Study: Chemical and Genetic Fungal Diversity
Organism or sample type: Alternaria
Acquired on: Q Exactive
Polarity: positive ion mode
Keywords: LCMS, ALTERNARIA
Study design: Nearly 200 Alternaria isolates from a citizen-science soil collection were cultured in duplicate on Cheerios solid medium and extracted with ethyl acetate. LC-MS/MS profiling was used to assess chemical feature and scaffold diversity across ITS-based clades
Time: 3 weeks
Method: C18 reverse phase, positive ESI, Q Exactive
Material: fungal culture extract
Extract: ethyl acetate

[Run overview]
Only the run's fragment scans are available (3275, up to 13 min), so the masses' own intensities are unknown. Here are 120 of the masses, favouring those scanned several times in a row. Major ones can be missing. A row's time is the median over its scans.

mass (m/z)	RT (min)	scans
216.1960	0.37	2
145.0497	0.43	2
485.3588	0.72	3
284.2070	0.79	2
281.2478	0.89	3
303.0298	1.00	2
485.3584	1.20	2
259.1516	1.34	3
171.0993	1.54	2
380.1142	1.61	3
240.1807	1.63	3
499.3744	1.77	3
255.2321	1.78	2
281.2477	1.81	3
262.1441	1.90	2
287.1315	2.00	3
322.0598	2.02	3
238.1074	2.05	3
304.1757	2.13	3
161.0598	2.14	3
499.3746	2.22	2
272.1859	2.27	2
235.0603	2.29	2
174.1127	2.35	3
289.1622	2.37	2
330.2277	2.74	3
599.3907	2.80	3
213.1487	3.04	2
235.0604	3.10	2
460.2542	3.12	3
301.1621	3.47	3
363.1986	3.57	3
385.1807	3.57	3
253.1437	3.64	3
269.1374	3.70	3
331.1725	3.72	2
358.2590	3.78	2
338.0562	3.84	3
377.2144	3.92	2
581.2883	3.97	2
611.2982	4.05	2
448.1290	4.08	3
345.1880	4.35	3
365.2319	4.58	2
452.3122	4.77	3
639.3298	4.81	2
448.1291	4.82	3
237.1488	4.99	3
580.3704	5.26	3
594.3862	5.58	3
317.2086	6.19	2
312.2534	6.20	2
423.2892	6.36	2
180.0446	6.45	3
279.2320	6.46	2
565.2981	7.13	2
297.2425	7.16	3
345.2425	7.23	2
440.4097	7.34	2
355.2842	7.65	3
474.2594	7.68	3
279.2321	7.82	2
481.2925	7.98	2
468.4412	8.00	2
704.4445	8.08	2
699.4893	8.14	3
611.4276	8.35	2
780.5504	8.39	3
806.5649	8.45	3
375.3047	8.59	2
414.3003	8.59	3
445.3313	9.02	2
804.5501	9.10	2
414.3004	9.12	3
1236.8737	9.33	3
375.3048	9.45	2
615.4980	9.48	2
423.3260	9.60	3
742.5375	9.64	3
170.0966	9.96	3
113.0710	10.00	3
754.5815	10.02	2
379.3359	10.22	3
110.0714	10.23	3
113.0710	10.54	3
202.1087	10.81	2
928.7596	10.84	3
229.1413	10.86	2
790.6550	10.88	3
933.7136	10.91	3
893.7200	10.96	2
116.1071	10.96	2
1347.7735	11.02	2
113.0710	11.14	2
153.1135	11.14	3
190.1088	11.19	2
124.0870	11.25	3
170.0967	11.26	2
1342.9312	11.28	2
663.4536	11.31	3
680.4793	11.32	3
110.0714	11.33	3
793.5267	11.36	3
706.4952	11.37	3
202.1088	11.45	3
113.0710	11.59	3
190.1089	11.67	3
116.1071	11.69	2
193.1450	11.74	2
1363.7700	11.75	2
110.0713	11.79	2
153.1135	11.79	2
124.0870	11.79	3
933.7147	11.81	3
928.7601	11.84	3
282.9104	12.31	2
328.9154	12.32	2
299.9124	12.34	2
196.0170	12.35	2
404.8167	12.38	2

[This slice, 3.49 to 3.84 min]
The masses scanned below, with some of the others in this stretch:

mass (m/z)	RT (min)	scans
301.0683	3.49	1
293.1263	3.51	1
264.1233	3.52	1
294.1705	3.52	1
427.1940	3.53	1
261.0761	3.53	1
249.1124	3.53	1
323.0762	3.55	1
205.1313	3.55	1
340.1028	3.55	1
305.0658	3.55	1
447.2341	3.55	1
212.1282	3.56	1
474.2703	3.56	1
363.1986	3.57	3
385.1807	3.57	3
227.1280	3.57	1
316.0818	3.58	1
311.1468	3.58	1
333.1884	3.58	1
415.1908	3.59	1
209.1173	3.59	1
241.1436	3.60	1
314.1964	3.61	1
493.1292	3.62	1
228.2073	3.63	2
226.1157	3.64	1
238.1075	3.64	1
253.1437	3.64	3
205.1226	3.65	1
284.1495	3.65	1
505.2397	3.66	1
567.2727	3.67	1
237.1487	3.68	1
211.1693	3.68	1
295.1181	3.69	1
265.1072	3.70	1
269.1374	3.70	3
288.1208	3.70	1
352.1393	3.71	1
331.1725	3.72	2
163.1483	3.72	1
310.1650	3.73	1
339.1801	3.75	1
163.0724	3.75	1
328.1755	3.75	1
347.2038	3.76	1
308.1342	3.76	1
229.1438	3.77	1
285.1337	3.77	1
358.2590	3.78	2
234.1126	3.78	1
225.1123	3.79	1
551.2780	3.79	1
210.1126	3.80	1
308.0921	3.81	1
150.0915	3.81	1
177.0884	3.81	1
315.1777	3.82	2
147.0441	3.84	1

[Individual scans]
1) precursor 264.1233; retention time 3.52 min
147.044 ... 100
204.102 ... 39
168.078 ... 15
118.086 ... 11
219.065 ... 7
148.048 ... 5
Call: Fragments: 204.102 C12H14NO2+, 147.044 C9H7O2+. Ion C14H18NO4+, likely [M+H]+ of C14H17NO4; structure open. Estimated probability 0.90. Likely class: Cinnamic acids and derivatives.

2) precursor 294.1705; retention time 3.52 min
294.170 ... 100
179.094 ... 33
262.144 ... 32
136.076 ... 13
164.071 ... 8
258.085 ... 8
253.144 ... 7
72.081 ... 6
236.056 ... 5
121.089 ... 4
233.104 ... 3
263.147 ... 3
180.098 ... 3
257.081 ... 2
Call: Assigned ions: 262.144 C15H20NO3+, 253.144 C14H21O4+, 164.071 C9H10NO2+, 136.076 C8H10NO+. Ion formula probably C16H24NO4+. Estimated probability 0.78.

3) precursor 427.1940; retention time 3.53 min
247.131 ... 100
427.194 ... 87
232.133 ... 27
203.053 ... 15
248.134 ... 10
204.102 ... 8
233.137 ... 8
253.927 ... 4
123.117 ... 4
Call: Neutral losses: C6H12O6 to 247.131. Formula: undetermined. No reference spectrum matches.

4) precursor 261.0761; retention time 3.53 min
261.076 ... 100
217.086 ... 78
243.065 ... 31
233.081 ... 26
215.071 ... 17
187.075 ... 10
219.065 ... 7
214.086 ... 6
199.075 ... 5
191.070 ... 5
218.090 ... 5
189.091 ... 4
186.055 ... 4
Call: Fragment formulas: 243.065 C14H11O4+, 233.081 C13H13O4+, 217.086 C13H13O3+, 215.071 C13H11O3+. Ion formula C14H13O5+; adduct and structure open. Estimated probability 1.00.

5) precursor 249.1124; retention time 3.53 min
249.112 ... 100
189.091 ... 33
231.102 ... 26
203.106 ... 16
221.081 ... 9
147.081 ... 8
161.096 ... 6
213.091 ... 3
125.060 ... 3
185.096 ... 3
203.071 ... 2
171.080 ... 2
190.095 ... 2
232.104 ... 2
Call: Assigned ions: 231.102 C14H15O3+, 221.081 C12H13O4+, 203.106 C13H15O2+, 189.091 C12H13O2+, 161.096 C11H13O+, 147.081 C10H11O+. Ion C14H17O4+, likely [M+H]+ of C14H16O4; structure open. Estimated probability 0.74.
Chance of each structure for C14H16O4 [M+H]+:
  CC1=C2CC34CC(=O)OC3CC(C)(O4)C2CC1=O, p=13%
  Dykellic acid, C=C1C=C(CCC(=O)O)C(=O)OC1C=CC=CC, p=4%
  CC1CCC23CC(=O)OC2C2(C)C(=O)C=CC12O3, p=3%
  other, p=80%

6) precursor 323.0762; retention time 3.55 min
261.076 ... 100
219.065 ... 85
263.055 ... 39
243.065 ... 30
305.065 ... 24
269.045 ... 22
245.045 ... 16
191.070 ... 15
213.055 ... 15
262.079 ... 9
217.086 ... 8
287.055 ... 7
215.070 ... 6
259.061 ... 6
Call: Ion C15H15O8+, likely [M+H]+ of C15H14O8; structure open. Estimated probability 0.99.
Chance of each structure for C15H14O8 [M+H]+:
  COc1cc(O)c(C(=O)O)c(C2=CC(=O)OC2(C)CC(=O)O)c1, p=32%
  COc1cc(O)c2c(c1)C1(CC(=O)O)OC(=O)CC1(C)OC2=O, p=8%
  COc1cc(O)c2c(c1)C(=CC(=O)O)C(C)(CC(=O)O)OC2=O, p=6%
  other, p=54%

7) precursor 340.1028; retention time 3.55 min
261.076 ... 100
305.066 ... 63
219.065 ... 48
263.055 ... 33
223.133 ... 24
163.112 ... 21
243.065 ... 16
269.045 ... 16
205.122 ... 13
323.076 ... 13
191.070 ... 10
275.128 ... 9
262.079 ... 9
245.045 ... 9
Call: Comes out with scan 6, and together they fit one molecule, C15H14O8, as [M+H]+ there and [M+NH4]+ here. That would make the ion C15H18NO8+.
Chance of each structure for C15H14O8 [M+NH4]+:
  COc1cc(O)c(C(=O)O)c(C2=CC(=O)OC2(C)CC(=O)O)c1, p=30%
  COc1cc(O)c2c(c1)C1(CC(=O)O)OC(=O)CC1(C)OC2=O, p=16%
  COc1cc(O)c2c(c1)C(=CC(=O)O)C(C)(CC(=O)O)OC2=O, p=14%
  COc1cc(O)c2c(c1)C1(CC(=O)OC1(C)CC(=O)O)OC2=O, p=6%
  other, p=34%

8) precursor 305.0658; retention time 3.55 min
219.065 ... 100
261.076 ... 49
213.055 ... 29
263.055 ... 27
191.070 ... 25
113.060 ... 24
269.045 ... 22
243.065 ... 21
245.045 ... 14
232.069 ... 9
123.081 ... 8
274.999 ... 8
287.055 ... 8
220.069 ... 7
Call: Elutes with scan 6, and together they fit one molecule, C15H14O8, as [M+H]+ there and [M+H-H2O]+ here. The ion is then C15H13O7+.

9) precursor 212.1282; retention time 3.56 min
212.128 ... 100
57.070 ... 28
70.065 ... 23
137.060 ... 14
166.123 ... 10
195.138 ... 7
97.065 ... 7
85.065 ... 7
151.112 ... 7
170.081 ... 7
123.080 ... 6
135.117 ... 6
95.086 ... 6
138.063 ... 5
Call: Ion formula C11H18NO3+; adduct and structure open. Estimated probability 1.00.

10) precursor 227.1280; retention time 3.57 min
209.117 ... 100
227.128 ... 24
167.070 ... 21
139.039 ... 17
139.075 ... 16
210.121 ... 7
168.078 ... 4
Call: Ion C12H19O4+, likely [M+H]+ of C12H18O4; structure open. Estimated probability 1.00.
Chance of each structure for C12H18O4 [M+H]+:
  Scopupyrone, COc1cc(C(C)CC(C)O)oc(=O)c1C, p=31%
  other, p=69%

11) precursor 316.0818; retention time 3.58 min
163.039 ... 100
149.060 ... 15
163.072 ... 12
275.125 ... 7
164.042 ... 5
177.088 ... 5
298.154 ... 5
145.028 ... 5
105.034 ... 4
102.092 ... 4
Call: Fragments: 163.039 C9H7O3+, 149.060 C9H9O2+. Ion formula C16H14NO6+; adduct and structure open. Estimated probability 0.99.

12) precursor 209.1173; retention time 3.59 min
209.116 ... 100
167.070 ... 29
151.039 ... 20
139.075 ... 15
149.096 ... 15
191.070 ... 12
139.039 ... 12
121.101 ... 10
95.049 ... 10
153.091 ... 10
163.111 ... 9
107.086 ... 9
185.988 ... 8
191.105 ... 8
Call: Ion formula C12H17O3+; adduct and structure open. Estimated probability 1.00.

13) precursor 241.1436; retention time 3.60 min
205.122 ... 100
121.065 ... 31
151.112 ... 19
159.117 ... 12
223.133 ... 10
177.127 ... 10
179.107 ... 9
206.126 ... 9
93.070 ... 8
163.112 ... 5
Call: Ion C13H21O4+, likely [M+H]+ of C13H20O4; structure open. Estimated probability 0.98.

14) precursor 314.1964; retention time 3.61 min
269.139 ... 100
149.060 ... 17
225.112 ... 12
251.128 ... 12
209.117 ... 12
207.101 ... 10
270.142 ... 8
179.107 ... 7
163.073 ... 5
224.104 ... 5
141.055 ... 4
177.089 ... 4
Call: Ion formula C16H28NO5+; adduct and structure open. Estimated probability 0.96.

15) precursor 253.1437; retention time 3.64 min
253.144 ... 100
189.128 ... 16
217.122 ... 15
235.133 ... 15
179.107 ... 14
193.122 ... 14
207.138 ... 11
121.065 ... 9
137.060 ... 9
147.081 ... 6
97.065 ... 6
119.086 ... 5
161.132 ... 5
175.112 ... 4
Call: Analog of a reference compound (CC(C(=O)O)=C1CCC2(C)CCC(=O)C(C)C2C1=O); mass difference -12.0000, -C. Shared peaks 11, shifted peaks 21. Likely C14H20O4, observed as [M+H]+. The scaffold is a hypothesis.

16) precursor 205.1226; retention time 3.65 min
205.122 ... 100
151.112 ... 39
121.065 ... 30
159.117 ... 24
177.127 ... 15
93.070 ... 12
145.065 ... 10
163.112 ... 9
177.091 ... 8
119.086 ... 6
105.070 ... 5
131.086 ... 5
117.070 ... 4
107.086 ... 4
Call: Appears at about the same time as scan 13, and together they fit one molecule, C13H20O4, as [M+H]+ there and [M+H-2H2O]+ here. So this ion is probably C13H17O2+.

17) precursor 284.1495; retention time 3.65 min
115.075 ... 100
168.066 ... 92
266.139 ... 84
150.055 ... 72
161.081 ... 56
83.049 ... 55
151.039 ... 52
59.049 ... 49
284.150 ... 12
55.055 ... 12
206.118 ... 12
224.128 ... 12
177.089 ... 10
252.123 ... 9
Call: Ion formula C14H22NO5+; adduct and structure open. Estimated probability 0.96.

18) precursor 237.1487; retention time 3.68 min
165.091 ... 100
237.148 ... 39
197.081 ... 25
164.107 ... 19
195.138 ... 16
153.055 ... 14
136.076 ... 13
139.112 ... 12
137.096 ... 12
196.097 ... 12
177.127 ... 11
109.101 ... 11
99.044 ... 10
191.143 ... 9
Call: Ion C14H21O3+, likely [M+H]+ of C14H20O3; structure open. Estimated probability 0.91.
Chance of each structure for C14H20O3 [M+H]+:
  Cc1c(C)c2c(c(C)c1O)CCC(C)(CO)O2, p=5%
  Ceratenolone, CCC(C)C1=CC(=O)C(C)(CC)C(=O)C1=CO, p=5%
  CC1=C(O)C(C)C2C(=C1C)OC(=O)CC2(C)C, p=3%
  other, p=87%

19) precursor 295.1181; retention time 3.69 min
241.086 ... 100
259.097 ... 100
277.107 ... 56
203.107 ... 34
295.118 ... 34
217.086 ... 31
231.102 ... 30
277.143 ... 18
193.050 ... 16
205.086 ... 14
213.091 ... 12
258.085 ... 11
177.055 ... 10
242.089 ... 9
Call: Peaks explained: 277.107 C15H17O5+, 259.097 C15H15O4+, 241.086 C15H13O3+, 203.107 C13H15O2+. Ion C15H19O6+, likely [M+H]+ of C15H18O6; structure open. Estimated probability 0.98.
Chance of each structure for C15H18O6 [M+H]+:
  COc1cc(O)c2c(c1)C1CC(O)C(O)CC1(C)OC2=O, p=29%
  Scytalol A, COc1cc(O)c2c(c1)C(O)C1CC(C)(O)OCC1C2=O, p=3%
  other, p=68%

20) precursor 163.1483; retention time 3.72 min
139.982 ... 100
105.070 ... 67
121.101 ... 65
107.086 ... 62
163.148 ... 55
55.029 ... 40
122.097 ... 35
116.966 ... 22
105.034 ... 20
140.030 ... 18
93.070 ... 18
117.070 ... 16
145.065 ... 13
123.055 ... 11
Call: Neutral losses: C3H6 to 121.101, C4H8 to 107.086. Ion formula probably C12H19+.

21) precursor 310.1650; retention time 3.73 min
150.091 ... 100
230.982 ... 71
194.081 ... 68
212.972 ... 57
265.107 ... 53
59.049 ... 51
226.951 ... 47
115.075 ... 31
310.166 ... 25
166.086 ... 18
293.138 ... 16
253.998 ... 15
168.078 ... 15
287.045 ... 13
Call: Ion formula C16H24NO5+; adduct and structure open. Estimated probability 0.95.

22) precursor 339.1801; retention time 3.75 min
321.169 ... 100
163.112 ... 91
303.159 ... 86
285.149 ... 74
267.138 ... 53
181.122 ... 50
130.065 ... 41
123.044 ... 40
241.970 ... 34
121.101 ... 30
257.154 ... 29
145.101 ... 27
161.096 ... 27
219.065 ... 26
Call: Assigned ions: 321.169 C18H25O5+, 303.159 C18H23O4+, 163.112 C11H15O+. Ion formula C18H27O6+; adduct and structure open. Estimated probability 0.99.

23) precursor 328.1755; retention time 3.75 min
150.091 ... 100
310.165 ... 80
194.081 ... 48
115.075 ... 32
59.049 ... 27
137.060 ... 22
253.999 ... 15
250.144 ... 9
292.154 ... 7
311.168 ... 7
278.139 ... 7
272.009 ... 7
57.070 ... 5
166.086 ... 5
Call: Ion formula C16H26NO6+; adduct and structure open. Estimated probability 0.99.

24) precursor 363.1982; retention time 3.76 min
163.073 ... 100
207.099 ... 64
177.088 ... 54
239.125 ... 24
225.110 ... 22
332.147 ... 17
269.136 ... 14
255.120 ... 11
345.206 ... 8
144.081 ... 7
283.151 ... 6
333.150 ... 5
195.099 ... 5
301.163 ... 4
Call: Ion C13H27N6O6+, likely [M+H]+ of C13H26N6O6; structure open. Estimated probability 0.91.
Chance of each structure for C13H26N6O6 [M+H]+:
  COCN(CO)c1nc(N(CO)COC)nc(N(COC)COC)n1, p=46%
  COCN(COC)c1nc(N(CO)CO)nc(N(COC)COC)n1, p=23%
  other, p=31%

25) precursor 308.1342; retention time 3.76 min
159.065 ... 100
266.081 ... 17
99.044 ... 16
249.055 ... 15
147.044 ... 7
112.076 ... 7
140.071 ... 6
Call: Ion C12H22NO8+, likely [M+NH4]+ of C12H18O8; structure open. Estimated probability 0.92.

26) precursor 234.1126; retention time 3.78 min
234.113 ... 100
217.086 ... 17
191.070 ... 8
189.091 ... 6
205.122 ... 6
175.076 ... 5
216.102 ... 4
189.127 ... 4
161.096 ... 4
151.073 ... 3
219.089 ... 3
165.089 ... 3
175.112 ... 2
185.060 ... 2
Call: Assigned product ions: 217.086 C13H13O3+, 191.070 C11H11O3+, 189.091 C12H13O2+, 175.076 C11H11O2+. Ion formula C13H16NO3+; adduct and structure open. Estimated probability 0.99.

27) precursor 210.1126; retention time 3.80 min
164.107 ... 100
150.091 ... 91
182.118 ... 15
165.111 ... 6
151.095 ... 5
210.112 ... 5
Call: Ion formula C11H16NO3+; adduct and structure open. Estimated probability 1.00.

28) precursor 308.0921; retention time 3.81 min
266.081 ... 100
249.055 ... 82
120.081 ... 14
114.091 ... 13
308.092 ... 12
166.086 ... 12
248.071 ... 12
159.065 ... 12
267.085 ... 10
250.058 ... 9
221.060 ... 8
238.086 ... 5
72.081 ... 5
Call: Fragments: 266.081 C16H12NO3+, 249.055 C16H9O3+. Ion C18H14NO4+, likely [M+H]+ of C18H13NO4; structure open. Estimated probability 0.74.

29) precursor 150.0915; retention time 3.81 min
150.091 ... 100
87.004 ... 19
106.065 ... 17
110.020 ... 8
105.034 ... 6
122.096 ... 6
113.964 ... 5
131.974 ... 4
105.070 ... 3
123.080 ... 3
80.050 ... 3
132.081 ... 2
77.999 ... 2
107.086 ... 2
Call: Neutral losses: HCN to 123.080, CO to 122.096, CH3NO to 105.070, C2H7N to 105.034. Peaks explained: 122.096 C8H12N+, 106.065 C7H8N+, 105.070 C8H9+, 105.034 C7H5O+. Ion formula C9H12NO+; adduct and structure open. Estimated probability 0.97.

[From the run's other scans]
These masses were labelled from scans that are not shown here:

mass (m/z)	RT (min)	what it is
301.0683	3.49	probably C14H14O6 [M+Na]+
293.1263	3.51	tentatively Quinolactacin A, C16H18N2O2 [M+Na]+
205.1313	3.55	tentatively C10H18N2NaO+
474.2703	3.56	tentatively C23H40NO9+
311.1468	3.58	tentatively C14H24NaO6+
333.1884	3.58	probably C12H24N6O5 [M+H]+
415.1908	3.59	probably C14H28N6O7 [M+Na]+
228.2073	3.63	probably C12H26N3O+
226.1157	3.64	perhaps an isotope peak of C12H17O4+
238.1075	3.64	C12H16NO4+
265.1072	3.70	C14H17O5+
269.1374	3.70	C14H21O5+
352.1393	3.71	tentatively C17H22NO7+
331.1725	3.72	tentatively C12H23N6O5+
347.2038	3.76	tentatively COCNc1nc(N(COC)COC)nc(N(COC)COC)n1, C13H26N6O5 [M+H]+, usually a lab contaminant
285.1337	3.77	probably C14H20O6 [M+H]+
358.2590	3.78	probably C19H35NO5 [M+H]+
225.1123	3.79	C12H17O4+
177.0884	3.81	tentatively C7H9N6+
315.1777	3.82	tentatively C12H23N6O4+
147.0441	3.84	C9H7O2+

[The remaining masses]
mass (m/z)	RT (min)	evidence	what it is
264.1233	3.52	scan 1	probably C14H17NO4 [M+H]+
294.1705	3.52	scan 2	tentatively C16H24NO4+
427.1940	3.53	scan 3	unknown
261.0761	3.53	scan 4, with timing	probably [M+H-H2O]+ of the molecule that gives 301.0683 (C14H14O6)
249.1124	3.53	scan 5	probably C14H16O4 [M+H]+
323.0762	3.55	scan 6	probably C15H14O8 [M+H]+
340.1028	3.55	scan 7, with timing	probably [M+NH4]+ of the molecule that gives 323.0762 (C15H14O8)
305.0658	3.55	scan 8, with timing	probably [M+H-H2O]+ of the molecule that gives 323.0762 (C15H14O8)
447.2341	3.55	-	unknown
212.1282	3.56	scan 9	C11H18NO3+
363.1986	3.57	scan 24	probably C13H26N6O6 [M+H]+
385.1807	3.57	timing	probably [M+Na]+ of the molecule that gives 363.1986 (C13H26N6O6)
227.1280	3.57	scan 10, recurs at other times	probably C12H18O4 [M+H]+ (perhaps background, or a peak's tail)
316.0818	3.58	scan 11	C16H14NO6+
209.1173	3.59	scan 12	C12H17O3+
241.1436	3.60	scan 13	probably C13H20O4 [M+H]+
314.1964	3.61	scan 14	C16H28NO5+
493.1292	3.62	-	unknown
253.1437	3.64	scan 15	probably C14H20O4 [M+H]+
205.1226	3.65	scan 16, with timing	probably [M+H-2H2O]+ of the molecule that gives 241.1436 (C13H20O4)
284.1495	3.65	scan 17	C14H22NO5+
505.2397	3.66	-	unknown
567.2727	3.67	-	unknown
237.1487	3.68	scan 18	probably C14H20O3 [M+H]+
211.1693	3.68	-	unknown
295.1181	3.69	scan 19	probably C15H18O6 [M+H]+
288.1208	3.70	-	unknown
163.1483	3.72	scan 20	tentatively C12H19+
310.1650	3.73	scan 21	C16H24NO5+
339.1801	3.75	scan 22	C18H27O6+
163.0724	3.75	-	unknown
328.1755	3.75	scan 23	C16H26NO6+
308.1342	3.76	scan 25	probably C12H18O8 [M+NH4]+
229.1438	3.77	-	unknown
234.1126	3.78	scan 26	C13H16NO3+
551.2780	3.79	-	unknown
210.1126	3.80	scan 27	C11H16NO3+
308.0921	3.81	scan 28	probably C18H13NO4 [M+H]+
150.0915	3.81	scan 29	C9H12NO+

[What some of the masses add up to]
- At 3.49 min, 2 masses probably come from one molecule, C14H14O6: 301.0683 [M+Na]+ and 261.0761 [M+H-H2O]+.
- At 3.55 min, 3 masses probably come from one molecule, C15H14O8: 323.0762 [M+H]+, 340.1028 [M+NH4]+ and 305.0658 [M+H-H2O]+.
- At 3.57 min, 2 masses probably come from one molecule, C13H26N6O6: 363.1986 [M+H]+ and 385.1807 [M+Na]+.
- At 3.60 min, 2 masses probably come from one molecule, C13H20O4: 241.1436 [M+H]+ and 205.1226 [M+H-2H2O]+.